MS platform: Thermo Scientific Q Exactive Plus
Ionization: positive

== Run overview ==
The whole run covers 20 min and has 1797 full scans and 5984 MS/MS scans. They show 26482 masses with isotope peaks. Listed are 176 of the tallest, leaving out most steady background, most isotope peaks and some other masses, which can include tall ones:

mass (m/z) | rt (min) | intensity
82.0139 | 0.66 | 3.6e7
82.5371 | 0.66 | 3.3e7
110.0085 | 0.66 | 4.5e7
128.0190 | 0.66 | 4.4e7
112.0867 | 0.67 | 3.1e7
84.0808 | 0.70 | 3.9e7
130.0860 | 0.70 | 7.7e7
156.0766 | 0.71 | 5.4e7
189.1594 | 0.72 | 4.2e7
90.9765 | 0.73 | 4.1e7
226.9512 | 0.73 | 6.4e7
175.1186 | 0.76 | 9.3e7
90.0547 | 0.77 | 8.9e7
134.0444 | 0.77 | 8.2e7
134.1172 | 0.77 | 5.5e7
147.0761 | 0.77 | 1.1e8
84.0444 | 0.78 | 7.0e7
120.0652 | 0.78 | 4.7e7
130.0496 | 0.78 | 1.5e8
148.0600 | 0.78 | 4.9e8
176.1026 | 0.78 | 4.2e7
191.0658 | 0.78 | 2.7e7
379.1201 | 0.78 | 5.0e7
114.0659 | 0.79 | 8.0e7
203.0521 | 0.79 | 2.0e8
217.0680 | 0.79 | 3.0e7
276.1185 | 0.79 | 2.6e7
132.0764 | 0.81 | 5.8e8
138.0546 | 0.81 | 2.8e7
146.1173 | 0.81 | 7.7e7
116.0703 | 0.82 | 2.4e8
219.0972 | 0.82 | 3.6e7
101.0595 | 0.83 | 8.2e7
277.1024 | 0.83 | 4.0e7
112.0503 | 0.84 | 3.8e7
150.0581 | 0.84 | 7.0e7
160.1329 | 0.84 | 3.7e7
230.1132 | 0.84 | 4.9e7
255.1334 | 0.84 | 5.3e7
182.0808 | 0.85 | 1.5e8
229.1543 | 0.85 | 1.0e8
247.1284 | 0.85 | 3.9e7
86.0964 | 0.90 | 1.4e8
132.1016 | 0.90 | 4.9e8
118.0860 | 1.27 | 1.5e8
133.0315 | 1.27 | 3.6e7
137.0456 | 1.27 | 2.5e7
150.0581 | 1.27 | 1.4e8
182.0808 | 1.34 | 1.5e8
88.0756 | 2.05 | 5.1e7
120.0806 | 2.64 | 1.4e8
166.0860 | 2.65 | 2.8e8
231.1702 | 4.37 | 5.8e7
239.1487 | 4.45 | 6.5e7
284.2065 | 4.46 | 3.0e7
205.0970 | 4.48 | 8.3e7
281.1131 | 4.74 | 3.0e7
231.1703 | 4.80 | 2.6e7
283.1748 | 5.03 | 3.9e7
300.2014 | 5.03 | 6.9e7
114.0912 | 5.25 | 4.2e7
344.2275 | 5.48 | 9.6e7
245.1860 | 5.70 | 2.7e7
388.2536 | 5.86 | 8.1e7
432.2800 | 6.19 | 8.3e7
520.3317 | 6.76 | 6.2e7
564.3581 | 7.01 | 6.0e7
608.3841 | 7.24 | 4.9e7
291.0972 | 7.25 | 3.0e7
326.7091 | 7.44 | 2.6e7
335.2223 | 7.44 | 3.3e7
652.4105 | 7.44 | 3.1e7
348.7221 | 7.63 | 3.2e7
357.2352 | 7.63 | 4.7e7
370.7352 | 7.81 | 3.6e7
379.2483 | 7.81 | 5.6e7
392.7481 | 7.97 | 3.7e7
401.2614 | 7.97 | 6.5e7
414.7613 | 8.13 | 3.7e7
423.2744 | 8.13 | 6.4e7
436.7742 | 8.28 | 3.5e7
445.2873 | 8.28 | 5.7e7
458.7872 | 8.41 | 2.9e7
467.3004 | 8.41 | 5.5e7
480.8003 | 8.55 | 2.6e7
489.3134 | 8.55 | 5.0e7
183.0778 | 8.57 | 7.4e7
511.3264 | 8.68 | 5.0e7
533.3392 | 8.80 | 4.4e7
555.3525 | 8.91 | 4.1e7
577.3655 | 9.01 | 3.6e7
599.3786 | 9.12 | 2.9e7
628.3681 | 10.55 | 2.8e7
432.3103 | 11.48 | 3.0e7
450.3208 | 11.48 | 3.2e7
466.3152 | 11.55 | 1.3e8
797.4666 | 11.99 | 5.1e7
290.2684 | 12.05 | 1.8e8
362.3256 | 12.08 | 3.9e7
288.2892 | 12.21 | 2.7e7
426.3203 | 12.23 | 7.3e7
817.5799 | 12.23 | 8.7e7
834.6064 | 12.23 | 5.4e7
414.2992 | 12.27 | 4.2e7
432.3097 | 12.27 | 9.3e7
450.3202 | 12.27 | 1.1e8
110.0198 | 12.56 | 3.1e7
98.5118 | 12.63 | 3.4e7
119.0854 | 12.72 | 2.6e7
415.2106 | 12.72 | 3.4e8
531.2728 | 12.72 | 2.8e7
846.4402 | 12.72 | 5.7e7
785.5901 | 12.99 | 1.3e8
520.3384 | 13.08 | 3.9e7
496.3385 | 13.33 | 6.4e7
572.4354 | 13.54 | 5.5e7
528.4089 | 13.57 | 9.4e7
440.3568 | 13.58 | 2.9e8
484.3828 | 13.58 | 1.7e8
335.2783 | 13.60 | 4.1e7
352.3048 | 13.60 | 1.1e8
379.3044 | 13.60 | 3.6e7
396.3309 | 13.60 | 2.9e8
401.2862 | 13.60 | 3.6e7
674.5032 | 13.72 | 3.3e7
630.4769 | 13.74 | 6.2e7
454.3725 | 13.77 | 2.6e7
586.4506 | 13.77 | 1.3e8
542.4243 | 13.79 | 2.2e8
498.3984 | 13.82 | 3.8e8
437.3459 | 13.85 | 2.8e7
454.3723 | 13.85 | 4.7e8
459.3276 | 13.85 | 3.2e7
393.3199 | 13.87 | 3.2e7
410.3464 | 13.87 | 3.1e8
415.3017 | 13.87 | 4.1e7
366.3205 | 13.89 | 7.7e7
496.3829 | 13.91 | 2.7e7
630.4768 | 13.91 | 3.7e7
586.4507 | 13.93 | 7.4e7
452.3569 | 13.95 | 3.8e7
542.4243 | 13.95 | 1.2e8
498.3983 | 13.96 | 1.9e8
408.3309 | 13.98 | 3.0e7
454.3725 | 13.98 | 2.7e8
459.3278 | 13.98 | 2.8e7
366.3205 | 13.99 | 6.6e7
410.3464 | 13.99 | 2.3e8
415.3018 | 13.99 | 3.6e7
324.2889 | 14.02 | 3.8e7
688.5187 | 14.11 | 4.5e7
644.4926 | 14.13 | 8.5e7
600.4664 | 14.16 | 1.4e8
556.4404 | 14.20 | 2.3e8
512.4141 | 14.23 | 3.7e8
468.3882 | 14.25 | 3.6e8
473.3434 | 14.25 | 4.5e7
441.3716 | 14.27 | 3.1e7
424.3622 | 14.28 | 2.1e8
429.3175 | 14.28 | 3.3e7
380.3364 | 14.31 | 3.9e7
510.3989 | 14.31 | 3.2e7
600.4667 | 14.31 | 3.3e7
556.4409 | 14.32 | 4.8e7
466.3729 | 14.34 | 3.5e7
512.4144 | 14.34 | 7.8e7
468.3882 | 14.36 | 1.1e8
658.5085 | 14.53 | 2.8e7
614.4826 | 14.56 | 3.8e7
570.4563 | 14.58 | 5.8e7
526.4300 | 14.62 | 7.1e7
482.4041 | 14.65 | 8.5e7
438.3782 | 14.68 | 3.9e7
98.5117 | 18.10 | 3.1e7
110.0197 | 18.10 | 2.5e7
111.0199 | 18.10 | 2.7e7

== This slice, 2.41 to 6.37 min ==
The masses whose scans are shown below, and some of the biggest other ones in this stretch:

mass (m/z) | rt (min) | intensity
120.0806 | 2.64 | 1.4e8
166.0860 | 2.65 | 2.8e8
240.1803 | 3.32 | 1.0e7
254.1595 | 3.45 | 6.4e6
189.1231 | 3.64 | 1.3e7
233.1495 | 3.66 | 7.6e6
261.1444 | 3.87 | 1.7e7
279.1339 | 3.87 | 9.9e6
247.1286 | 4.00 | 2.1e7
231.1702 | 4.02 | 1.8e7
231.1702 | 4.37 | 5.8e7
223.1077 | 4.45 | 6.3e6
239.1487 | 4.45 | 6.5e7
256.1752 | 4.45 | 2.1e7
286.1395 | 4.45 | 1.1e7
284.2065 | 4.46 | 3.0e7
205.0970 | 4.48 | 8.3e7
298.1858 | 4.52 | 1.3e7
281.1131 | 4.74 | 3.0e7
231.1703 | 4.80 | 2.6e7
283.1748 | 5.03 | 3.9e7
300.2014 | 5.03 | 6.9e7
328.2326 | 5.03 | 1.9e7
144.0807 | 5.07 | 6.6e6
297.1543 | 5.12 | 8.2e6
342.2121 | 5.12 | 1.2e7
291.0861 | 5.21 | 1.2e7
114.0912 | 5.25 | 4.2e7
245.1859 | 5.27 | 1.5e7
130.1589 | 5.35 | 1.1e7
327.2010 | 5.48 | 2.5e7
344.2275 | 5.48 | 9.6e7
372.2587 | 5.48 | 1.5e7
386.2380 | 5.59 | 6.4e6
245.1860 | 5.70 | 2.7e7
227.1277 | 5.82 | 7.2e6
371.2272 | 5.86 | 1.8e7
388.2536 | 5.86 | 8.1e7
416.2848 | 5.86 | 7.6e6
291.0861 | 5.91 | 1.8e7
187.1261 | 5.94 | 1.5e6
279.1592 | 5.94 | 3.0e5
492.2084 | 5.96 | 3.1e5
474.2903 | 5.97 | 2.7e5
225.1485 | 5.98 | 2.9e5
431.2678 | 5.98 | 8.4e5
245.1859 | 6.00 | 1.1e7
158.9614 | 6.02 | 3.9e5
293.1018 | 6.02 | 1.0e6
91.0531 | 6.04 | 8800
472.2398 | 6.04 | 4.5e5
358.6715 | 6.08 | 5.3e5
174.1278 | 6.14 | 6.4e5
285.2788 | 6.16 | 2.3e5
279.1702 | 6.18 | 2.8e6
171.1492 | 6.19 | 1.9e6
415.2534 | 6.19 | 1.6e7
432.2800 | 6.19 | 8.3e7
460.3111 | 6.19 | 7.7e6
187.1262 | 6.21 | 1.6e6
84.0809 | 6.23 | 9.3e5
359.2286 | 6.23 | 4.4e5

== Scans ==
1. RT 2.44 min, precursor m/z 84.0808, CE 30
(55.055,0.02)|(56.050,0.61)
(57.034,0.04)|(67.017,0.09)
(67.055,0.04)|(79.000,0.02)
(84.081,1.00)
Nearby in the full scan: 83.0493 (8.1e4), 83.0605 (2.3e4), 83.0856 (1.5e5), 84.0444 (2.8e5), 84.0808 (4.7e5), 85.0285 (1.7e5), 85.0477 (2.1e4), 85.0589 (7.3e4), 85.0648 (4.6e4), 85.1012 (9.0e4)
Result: Precursor loses C2H4 to 56.050. Ion C5H10N+, likely [M+H]+ of C5H9N; structure open. (p = 0.86).
Structure candidates, most likely first:
  Pentanenitrile, CCCCC#N as [M+H]+ (8%)
  Prolinol, OCC1CCCN1 as [M+H-H2O]+ (3%)
  none of these (89%)

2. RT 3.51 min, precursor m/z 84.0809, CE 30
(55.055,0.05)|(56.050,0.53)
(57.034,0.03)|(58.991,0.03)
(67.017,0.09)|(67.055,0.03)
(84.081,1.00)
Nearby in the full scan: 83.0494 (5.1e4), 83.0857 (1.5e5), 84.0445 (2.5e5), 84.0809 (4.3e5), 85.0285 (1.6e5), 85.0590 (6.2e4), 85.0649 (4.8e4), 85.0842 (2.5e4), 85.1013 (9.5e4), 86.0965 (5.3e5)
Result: Composition C5H10N+; not identified further. Possibly formed in the source. (p = 1.00)

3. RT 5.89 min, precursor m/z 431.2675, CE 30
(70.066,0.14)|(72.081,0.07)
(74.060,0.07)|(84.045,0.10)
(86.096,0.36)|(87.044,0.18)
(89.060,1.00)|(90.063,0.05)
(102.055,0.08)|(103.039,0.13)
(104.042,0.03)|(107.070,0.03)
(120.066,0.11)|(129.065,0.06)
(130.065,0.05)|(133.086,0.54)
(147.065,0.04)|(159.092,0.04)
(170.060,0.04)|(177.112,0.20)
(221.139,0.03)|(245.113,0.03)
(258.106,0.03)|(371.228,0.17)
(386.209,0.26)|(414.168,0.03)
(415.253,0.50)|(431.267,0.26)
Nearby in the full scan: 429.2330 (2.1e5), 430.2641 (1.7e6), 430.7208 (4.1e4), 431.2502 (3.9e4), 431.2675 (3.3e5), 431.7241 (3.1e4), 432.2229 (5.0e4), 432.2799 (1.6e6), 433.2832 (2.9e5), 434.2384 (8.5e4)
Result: Precursor loses C2H7N to 386.209. Best ion formula, uncertain: C18H40NO10+. What was isolated is the M+1 isotope of that ion. (p = 0.59)

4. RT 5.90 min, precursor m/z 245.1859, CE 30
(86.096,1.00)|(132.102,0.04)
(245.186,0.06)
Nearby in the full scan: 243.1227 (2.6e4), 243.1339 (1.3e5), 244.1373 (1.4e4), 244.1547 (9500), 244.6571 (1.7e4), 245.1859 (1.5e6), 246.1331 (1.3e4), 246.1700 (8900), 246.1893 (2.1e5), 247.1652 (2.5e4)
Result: Ion C12H25N2O3+, likely [M+H]+ of C12H24N2O3; structure open. (p = 1.00).
Structure candidates for C12H24N2O3 [M+H]+, most likely first:
  Isoleucylisoleucine, CCC(C)C(N)C(=O)NC(C(=O)O)C(C)CC (6%)
  Leucylleucine, CC(C)CC(N)C(=O)NC(CC(C)C)C(=O)O (5%)
  H-Leu-Ile-OH, CCC(C)C(NC(=O)C(N)CC(C)C)C(=O)O (5%)
  H-Ile-Leu-OH, CCC(C)C(N)C(=O)NC(CC(C)C)C(=O)O (4%)
  none of these (80%)

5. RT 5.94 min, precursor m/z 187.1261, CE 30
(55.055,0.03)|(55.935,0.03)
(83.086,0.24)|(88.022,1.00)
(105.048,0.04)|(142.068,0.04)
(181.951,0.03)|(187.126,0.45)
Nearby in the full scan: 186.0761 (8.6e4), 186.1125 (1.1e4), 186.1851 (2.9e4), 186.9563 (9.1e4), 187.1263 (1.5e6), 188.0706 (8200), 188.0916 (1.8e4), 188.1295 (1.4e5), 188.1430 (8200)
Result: Fragments: 88.022 C3H6NS+, 83.086 C6H11+. Tentatively 3-cyclohexyl-1,1-dimethylthiourea, CN(C)C(=S)NC1CCCCC1 or a related isomer (C9H18N2S, [M+H]+). (p = 0.52).
Structure candidates for C9H18N2S [M+H]+, most likely first:
  3-cyclohexyl-1,1-dimethylthiourea, CN(C)C(=S)NC1CCCCC1 (47%)
  none of these (53%)

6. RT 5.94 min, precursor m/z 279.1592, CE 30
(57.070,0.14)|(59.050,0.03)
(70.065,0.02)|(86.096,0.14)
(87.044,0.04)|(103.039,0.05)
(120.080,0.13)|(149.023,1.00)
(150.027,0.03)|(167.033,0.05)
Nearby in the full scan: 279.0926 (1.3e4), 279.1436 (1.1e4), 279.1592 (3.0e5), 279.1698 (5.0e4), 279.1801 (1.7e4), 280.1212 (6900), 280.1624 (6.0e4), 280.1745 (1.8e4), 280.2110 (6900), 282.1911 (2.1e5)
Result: Low-mass fragments fit 120.080 C8H10N+, 86.096 C5H12N+, 57.070 C4H9+.

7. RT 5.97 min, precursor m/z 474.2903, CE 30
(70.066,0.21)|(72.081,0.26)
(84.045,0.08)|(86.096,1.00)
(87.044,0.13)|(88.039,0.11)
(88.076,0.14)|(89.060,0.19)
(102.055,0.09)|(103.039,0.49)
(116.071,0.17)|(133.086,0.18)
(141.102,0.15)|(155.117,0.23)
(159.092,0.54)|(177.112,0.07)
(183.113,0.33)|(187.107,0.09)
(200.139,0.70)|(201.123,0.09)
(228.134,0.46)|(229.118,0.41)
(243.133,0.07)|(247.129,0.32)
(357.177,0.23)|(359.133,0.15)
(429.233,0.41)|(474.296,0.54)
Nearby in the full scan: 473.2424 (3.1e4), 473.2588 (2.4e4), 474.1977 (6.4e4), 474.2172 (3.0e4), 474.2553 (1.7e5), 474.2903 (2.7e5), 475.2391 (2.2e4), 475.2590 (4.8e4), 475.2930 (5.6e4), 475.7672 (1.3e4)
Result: Precursor loses C2H7N to 429.233. Low-mass fragments fit 159.092 C10H11N2+, 155.117 C8H15N2O+, 103.039 C4H7O3+, 86.096 C5H12N+, 72.081 C4H10N+.

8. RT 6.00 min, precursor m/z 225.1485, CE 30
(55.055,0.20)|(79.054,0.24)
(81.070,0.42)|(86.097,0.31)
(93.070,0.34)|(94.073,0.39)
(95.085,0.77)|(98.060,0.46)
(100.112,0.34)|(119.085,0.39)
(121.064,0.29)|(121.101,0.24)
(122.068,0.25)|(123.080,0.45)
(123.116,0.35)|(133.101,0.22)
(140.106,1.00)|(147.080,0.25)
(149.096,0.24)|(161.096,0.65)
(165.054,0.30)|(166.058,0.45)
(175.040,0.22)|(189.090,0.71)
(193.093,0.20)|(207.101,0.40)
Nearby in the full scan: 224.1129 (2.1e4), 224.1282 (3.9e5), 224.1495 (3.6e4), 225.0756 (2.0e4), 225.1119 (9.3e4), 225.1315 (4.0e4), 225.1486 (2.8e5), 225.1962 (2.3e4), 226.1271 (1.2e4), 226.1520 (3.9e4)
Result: Low-mass fragments fit 123.116 C9H15+, 123.080 C8H11O+, 119.085 C9H11+, 95.085 C7H11+, 81.070 C6H9+.

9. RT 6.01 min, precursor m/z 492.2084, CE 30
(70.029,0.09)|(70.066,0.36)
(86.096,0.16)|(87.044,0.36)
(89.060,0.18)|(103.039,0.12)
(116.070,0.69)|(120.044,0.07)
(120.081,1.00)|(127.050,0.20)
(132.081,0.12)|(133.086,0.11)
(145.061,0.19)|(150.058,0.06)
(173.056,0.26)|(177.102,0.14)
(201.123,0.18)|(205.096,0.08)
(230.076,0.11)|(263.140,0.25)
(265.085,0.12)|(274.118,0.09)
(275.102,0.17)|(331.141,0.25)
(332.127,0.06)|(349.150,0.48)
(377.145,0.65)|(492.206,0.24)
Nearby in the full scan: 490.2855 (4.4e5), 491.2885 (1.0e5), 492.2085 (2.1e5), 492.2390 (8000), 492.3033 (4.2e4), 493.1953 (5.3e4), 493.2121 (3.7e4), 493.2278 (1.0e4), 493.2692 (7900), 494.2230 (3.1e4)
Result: Assigned product ions: 377.145 C17H21N4O6+, 120.081 C8H10N+, 116.070 C5H10NO2+. Best ion formula, uncertain: C22H30N5O8+. (p = 0.59).
Structure candidates for C22H29N5O8 [M+H]+, most likely first:
  NCC(=O)NC(CC(=O)O)C(=O)NCC(=O)NC(Cc1ccccc1)C(=O)N1CCCC1C(=O)O (22%)
  none of these (78%)

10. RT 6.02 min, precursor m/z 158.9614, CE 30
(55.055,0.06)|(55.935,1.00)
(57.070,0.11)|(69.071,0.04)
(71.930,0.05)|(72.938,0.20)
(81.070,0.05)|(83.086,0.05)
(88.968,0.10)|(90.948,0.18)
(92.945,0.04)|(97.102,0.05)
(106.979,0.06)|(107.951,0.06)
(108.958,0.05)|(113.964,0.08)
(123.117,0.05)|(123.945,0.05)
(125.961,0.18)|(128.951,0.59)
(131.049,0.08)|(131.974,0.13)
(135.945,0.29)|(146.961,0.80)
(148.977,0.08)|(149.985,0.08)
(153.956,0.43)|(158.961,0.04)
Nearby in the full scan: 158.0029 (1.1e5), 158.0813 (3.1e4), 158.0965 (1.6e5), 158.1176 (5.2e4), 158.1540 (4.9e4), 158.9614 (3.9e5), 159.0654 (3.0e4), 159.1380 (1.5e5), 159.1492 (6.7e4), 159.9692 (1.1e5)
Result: Reads as salt cluster ion. (p = 0.80)

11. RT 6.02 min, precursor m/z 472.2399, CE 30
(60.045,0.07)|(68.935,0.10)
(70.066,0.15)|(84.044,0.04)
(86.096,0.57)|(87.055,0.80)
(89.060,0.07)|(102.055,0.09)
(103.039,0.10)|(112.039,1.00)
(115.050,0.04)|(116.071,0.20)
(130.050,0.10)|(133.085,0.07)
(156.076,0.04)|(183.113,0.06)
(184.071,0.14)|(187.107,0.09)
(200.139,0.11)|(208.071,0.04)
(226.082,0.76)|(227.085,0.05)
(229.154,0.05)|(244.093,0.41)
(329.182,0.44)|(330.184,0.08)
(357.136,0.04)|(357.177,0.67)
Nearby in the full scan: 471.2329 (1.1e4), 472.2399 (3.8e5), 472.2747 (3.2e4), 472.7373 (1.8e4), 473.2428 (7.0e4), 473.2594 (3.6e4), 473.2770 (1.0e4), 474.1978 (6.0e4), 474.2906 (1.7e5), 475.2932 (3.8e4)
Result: Best ion formula, uncertain: C20H34N5O8+. (p = 0.56)

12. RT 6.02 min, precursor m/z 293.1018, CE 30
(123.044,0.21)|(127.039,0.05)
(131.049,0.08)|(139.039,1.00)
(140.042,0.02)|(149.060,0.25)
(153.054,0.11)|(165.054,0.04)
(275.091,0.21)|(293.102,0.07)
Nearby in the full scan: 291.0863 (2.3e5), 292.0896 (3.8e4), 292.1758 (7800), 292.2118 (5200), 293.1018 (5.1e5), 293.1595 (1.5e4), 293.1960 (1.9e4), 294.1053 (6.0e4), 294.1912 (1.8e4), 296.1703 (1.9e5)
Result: Precursor loses H2O to 275.091. Tentatively Oc1cc(O)c(CC(O)Cc2ccc(O)c(O)c2)c(O)c1 or a related isomer (C15H16O6, [M+H]+). (p = 0.52). Likely class: Linear 1,3-diarylpropanoids.
Structure candidates for C15H16O6 [M+H]+, most likely first:
  Oc1cc(O)c(CC(O)Cc2ccc(O)c(O)c2)c(O)c1 (39%)
  Oc1cc(O)c(CCC(O)c2cccc(O)c2O)c(O)c1 (5%)
  Oc1cc(O)cc(CC(O)Cc2c(O)cc(O)cc2O)c1 (4%)
  none of these (52%)

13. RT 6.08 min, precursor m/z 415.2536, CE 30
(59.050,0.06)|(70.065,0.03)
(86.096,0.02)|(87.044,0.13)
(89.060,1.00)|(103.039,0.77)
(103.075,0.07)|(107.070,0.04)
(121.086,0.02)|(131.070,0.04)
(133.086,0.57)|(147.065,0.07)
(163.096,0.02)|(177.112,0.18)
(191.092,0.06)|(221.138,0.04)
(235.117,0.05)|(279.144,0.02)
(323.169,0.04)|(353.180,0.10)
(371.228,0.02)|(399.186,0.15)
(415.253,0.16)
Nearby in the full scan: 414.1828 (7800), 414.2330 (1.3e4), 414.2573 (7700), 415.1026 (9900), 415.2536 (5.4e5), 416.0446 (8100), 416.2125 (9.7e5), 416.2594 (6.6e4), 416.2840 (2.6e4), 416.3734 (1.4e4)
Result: Likely Nonaethylene glycol, OCCOCCOCCOCCOCCOCCOCCOCCOCCO (C18H38O10, [M+H]+). (p = 0.79).
Structure candidates for C18H38O10 [M+H]+, most likely first:
  Nonaethylene glycol, OCCOCCOCCOCCOCCOCCOCCOCCOCCO (79%)
  none of these (21%)

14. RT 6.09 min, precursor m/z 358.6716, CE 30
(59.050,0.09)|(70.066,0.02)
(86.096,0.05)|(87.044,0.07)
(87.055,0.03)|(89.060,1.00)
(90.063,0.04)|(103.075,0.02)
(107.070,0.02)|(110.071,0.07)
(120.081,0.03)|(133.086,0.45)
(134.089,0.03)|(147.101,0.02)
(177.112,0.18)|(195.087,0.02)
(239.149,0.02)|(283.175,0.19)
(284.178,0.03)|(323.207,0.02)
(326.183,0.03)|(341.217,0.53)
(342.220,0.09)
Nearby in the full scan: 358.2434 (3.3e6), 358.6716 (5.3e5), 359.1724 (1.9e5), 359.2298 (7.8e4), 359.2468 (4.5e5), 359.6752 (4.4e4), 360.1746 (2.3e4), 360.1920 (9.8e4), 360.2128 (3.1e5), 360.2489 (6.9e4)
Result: Low-mass fragments fit 110.071 C5H8N3+, 89.060 C4H9O2+, 87.044 C4H7O2+, 86.096 C5H12N+, 59.050 C3H7O+. The spectrum may be mixed.

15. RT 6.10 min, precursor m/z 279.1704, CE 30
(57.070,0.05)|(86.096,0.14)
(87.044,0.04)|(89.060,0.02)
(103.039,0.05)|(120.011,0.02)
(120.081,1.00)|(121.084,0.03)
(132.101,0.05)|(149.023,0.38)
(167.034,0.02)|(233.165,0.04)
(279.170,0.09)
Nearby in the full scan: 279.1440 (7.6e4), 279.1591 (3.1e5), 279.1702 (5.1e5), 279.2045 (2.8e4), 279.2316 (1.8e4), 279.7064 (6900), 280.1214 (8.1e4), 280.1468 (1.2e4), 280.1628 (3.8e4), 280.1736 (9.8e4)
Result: Ion C15H23N2O3+, likely [M+H]+ of C15H22N2O3; structure open. (p = 0.92).
Structure candidates for C15H22N2O3 [M+H]+, most likely first:
  H-Leu-Phe-OH, CC(C)CC(N)C(=O)NC(Cc1ccccc1)C(=O)O (12%)
  H-Phe-Leu-OH, CC(C)CC(NC(=O)C(N)Cc1ccccc1)C(=O)O (6%)
  H-Ile-Phe, CCC(C)C(N)C(=O)NC(Cc1ccccc1)C(=O)O (5%)
  Phenylalanylisoleucine, CCC(C)C(NC(=O)C(N)Cc1ccccc1)C(=O)O (3%)
  none of these (74%)

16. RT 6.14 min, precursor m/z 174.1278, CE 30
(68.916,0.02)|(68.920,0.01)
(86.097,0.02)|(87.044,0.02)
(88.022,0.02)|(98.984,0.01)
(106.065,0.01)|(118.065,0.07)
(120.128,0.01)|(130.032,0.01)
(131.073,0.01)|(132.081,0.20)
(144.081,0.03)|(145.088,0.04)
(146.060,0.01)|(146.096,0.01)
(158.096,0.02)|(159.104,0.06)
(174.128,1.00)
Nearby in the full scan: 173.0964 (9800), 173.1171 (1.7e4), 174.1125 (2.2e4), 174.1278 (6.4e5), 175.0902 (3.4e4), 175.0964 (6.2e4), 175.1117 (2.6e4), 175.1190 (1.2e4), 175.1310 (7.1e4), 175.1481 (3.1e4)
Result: Precursor loses C3H6 to 132.081, C4H8 to 118.065. Fragment formulas: 158.096 C11H12N+, 144.081 C10H10N+, 132.081 C9H10N+, 118.065 C8H8N+, 106.065 C7H8N+, 86.097 C5H12N+. [M+H]+ of C12H15N; probably 2,2,4-Trimethyl-1,2-dihydroquinoline, CC1=CC(C)(C)Nc2ccccc21 or a near isomer. (p = 0.71).
Structure candidates for C12H15N [M+H]+, most likely first:
  2,2,4-Trimethyl-1,2-dihydroquinoline, CC1=CC(C)(C)Nc2ccccc21 (42%)
  none of these (58%)

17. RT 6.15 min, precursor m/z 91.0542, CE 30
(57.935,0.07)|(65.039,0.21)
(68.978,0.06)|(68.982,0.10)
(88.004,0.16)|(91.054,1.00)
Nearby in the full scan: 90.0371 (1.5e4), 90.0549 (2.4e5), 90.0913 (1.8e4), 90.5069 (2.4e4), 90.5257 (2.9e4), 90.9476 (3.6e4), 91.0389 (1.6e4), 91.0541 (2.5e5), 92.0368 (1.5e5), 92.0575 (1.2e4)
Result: Best ion formula, uncertain: C7H7+. Possibly formed in the source.

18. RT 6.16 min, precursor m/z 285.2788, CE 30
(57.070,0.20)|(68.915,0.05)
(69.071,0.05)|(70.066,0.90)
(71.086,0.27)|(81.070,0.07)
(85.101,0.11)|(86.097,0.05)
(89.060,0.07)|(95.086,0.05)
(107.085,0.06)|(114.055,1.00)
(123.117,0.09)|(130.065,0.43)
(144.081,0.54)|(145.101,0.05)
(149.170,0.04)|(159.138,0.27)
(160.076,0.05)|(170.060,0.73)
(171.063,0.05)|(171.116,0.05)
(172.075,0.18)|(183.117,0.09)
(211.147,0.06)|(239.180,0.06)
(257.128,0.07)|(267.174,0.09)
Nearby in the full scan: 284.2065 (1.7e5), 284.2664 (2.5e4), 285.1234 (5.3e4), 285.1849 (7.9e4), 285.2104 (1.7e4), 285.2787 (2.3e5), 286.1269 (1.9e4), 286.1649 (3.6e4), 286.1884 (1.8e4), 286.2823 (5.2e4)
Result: Low-mass fragments fit 159.138 C9H19O2+, 85.101 C6H13+, 71.086 C5H11+, 70.066 C4H8N+, 57.070 C4H9+.

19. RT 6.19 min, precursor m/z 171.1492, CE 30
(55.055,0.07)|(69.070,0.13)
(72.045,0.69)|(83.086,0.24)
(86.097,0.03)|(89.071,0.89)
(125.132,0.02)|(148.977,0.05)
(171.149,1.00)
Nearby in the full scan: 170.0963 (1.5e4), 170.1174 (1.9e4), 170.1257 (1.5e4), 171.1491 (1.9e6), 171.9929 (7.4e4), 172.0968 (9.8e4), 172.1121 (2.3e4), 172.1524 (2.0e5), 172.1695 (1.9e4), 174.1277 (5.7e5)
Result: Ion C9H19N2O+, likely [M+H]+ of C9H18N2O; structure open. (p = 0.89).
Structure candidates for C9H18N2O [M+H]+, most likely first:
  3-Cyclohexyl-1,1-dimethylurea, CN(C)C(=O)NC1CCCCC1 (28%)
  none of these (72%)

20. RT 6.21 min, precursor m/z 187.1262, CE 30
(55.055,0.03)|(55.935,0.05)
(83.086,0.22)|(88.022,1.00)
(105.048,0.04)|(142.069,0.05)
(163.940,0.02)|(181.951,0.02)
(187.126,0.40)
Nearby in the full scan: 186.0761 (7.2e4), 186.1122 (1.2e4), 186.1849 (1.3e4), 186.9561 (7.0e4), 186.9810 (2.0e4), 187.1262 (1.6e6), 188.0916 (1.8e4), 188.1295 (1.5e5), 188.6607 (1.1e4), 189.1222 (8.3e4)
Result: Assigned product ions: 142.069 C7H12NS+, 105.048 C3H9N2S+, 88.022 C3H6NS+, 83.086 C6H11+. Tentatively 3-cyclohexyl-1,1-dimethylthiourea, CN(C)C(=S)NC1CCCCC1 or a related isomer (C9H18N2S, [M+H]+). (p = 0.52).
Structure candidates for C9H18N2S [M+H]+, most likely first:
  3-cyclohexyl-1,1-dimethylthiourea, CN(C)C(=S)NC1CCCCC1 (47%)
  none of these (53%)

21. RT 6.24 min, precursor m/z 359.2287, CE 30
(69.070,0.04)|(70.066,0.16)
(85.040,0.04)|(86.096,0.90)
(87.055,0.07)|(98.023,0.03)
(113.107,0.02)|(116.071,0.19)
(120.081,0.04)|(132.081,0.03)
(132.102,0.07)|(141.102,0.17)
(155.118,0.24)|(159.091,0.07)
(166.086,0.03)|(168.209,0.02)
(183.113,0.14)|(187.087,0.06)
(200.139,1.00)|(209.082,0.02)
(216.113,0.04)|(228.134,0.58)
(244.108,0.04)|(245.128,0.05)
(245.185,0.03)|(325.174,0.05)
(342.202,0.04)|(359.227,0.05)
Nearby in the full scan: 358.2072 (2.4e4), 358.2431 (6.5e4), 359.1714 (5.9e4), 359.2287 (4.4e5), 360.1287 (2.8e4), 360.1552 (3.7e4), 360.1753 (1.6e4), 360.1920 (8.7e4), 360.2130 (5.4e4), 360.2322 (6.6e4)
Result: Tentatively Asn-Leu-Ile, CCC(C)C(NC(=O)C(CC(C)C)NC(=O)C(N)CC(N)=O)C(=O)O or a related isomer (C16H30N4O5, [M+H]+). (p = 0.52) Likely class: Polypeptides.

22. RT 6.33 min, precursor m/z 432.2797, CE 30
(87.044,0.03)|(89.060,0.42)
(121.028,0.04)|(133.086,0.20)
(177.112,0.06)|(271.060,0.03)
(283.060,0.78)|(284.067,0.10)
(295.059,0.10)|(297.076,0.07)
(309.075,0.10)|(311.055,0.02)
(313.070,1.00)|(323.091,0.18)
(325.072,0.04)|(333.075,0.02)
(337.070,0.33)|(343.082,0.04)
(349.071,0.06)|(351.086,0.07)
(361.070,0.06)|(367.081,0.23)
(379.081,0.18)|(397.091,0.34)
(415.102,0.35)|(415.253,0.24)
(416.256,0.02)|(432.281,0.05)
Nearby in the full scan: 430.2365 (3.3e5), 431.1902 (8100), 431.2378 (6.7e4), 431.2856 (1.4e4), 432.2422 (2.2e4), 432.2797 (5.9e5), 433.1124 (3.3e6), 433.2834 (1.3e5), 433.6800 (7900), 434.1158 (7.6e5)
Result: This mass peaks at the same time as that of scan 13, and together they fit one molecule, C18H38O10, as [M+H]+ there and [M+NH4]+ here. So this ion is probably C18H42NO10+.

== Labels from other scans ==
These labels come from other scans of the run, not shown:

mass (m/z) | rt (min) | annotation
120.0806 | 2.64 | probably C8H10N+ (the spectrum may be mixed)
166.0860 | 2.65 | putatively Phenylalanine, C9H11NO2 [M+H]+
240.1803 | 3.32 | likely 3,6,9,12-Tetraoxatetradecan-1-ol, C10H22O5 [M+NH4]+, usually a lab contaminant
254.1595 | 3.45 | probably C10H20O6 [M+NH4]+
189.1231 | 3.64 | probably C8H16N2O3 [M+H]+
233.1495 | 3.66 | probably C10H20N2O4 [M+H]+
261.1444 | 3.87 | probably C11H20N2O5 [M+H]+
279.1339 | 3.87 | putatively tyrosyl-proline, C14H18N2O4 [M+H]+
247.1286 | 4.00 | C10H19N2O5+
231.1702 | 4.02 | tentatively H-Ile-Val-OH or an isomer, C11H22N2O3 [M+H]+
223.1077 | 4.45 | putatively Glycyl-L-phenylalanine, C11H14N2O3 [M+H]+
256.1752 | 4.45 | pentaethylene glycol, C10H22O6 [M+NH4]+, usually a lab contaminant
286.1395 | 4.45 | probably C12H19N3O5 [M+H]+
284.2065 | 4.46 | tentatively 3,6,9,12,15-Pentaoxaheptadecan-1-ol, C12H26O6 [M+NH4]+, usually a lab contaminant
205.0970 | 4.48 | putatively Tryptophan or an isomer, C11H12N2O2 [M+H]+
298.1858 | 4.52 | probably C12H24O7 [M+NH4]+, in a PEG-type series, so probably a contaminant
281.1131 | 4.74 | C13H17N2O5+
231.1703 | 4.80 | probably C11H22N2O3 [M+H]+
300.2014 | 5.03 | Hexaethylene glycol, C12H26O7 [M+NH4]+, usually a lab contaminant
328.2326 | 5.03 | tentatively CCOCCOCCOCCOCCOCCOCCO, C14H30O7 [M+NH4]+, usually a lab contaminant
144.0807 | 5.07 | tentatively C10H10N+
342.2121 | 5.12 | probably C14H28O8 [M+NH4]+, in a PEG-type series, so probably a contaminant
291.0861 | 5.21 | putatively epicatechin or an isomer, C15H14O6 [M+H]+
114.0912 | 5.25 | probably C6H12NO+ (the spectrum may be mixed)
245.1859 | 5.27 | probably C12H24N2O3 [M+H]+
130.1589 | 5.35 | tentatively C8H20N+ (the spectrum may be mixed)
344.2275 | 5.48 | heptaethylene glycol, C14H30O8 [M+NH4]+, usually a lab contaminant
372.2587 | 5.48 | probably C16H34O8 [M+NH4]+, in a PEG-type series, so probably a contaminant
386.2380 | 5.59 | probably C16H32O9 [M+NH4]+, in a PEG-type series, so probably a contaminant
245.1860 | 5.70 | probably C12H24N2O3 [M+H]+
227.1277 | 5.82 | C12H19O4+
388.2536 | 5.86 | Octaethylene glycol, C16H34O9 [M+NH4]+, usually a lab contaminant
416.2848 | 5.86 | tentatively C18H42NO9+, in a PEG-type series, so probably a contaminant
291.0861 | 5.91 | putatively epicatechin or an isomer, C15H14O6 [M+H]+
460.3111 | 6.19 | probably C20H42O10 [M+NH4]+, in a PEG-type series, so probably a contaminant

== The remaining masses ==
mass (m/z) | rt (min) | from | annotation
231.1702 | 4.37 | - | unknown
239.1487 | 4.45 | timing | probably [M+H]+ of the molecule that gives 256.1752 (pentaethylene glycol), usually a lab contaminant
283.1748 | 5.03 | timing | probably [M+H]+ of the molecule that gives 300.2014 (Hexaethylene glycol), usually a lab contaminant
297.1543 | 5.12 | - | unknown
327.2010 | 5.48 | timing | probably [M+H]+ of the molecule that gives 344.2275 (heptaethylene glycol), usually a lab contaminant
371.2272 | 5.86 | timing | probably [M+H]+ of the molecule that gives 388.2536 (Octaethylene glycol), usually a lab contaminant
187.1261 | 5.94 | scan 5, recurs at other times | tentatively 3-cyclohexyl-1,1-dimethylthiourea or an isomer, C9H18N2S [M+H]+ (perhaps background, or a peak's tail)
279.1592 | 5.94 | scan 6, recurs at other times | unknown (perhaps background, or a peak's tail)
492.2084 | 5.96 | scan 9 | tentatively C22H30N5O8+
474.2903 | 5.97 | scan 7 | unknown
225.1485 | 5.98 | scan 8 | unknown
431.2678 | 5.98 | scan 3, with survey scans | probably an isotope peak of 430.2643
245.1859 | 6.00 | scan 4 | probably C12H24N2O3 [M+H]+
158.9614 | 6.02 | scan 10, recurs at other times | probably a salt cluster ion (perhaps background, or a peak's tail)
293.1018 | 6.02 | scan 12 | tentatively Oc1cc(O)c(CC(O)Cc2ccc(O)c(O)c2)c(O)c1 or an isomer, C15H16O6 [M+H]+
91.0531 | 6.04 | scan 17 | tentatively C7H7+
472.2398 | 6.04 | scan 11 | tentatively C20H34N5O8+
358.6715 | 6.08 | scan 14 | unknown
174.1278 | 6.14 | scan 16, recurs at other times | likely 2,2,4-Trimethyl-1,2-dihydroquinoline or an isomer, C12H15N [M+H]+, usually a lab contaminant (perhaps background, or a peak's tail)
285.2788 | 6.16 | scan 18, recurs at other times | unknown (perhaps background, or a peak's tail)
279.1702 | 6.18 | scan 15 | probably C15H22N2O3 [M+H]+
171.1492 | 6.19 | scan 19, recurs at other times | probably C9H18N2O [M+H]+ (perhaps background, or a peak's tail)
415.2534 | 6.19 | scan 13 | likely Nonaethylene glycol, C18H38O10 [M+H]+, usually a lab contaminant
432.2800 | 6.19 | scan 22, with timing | probably [M+NH4]+ of the molecule that gives 415.2534 (likely Nonaethylene glycol), usually a lab contaminant
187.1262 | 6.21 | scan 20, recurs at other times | tentatively 3-cyclohexyl-1,1-dimethylthiourea or an isomer, C9H18N2S [M+H]+ (perhaps background, or a peak's tail)
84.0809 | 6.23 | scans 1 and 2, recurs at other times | probably C5H9N [M+H]+ (perhaps background, or a peak's tail)
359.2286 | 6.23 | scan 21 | tentatively Asn-Leu-Ile or an isomer, C16H30N4O5 [M+H]+

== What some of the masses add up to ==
- At 4.45 min, 2 masses probably come from one molecule, pentaethylene glycol (C10H22O6), usually a lab contaminant: 256.1752 [M+NH4]+ and 239.1487 [M+H]+.
- At 5.03 min, 2 masses probably come from one molecule, Hexaethylene glycol (C12H26O7), usually a lab contaminant: 300.2014 [M+NH4]+ and 283.1748 [M+H]+.
- At 5.48 min, 2 masses probably come from one molecule, heptaethylene glycol (C14H30O8), usually a lab contaminant: 344.2275 [M+NH4]+ and 327.2010 [M+H]+.
- At 5.86 min, 2 masses probably come from one molecule, Octaethylene glycol (C16H34O9), usually a lab contaminant: 388.2536 [M+NH4]+ and 371.2272 [M+H]+.
- At 6.19 min, 2 masses probably come from one molecule, likely Nonaethylene glycol (C18H38O10), usually a lab contaminant: 415.2534 [M+H]+ and 432.2800 [M+NH4]+.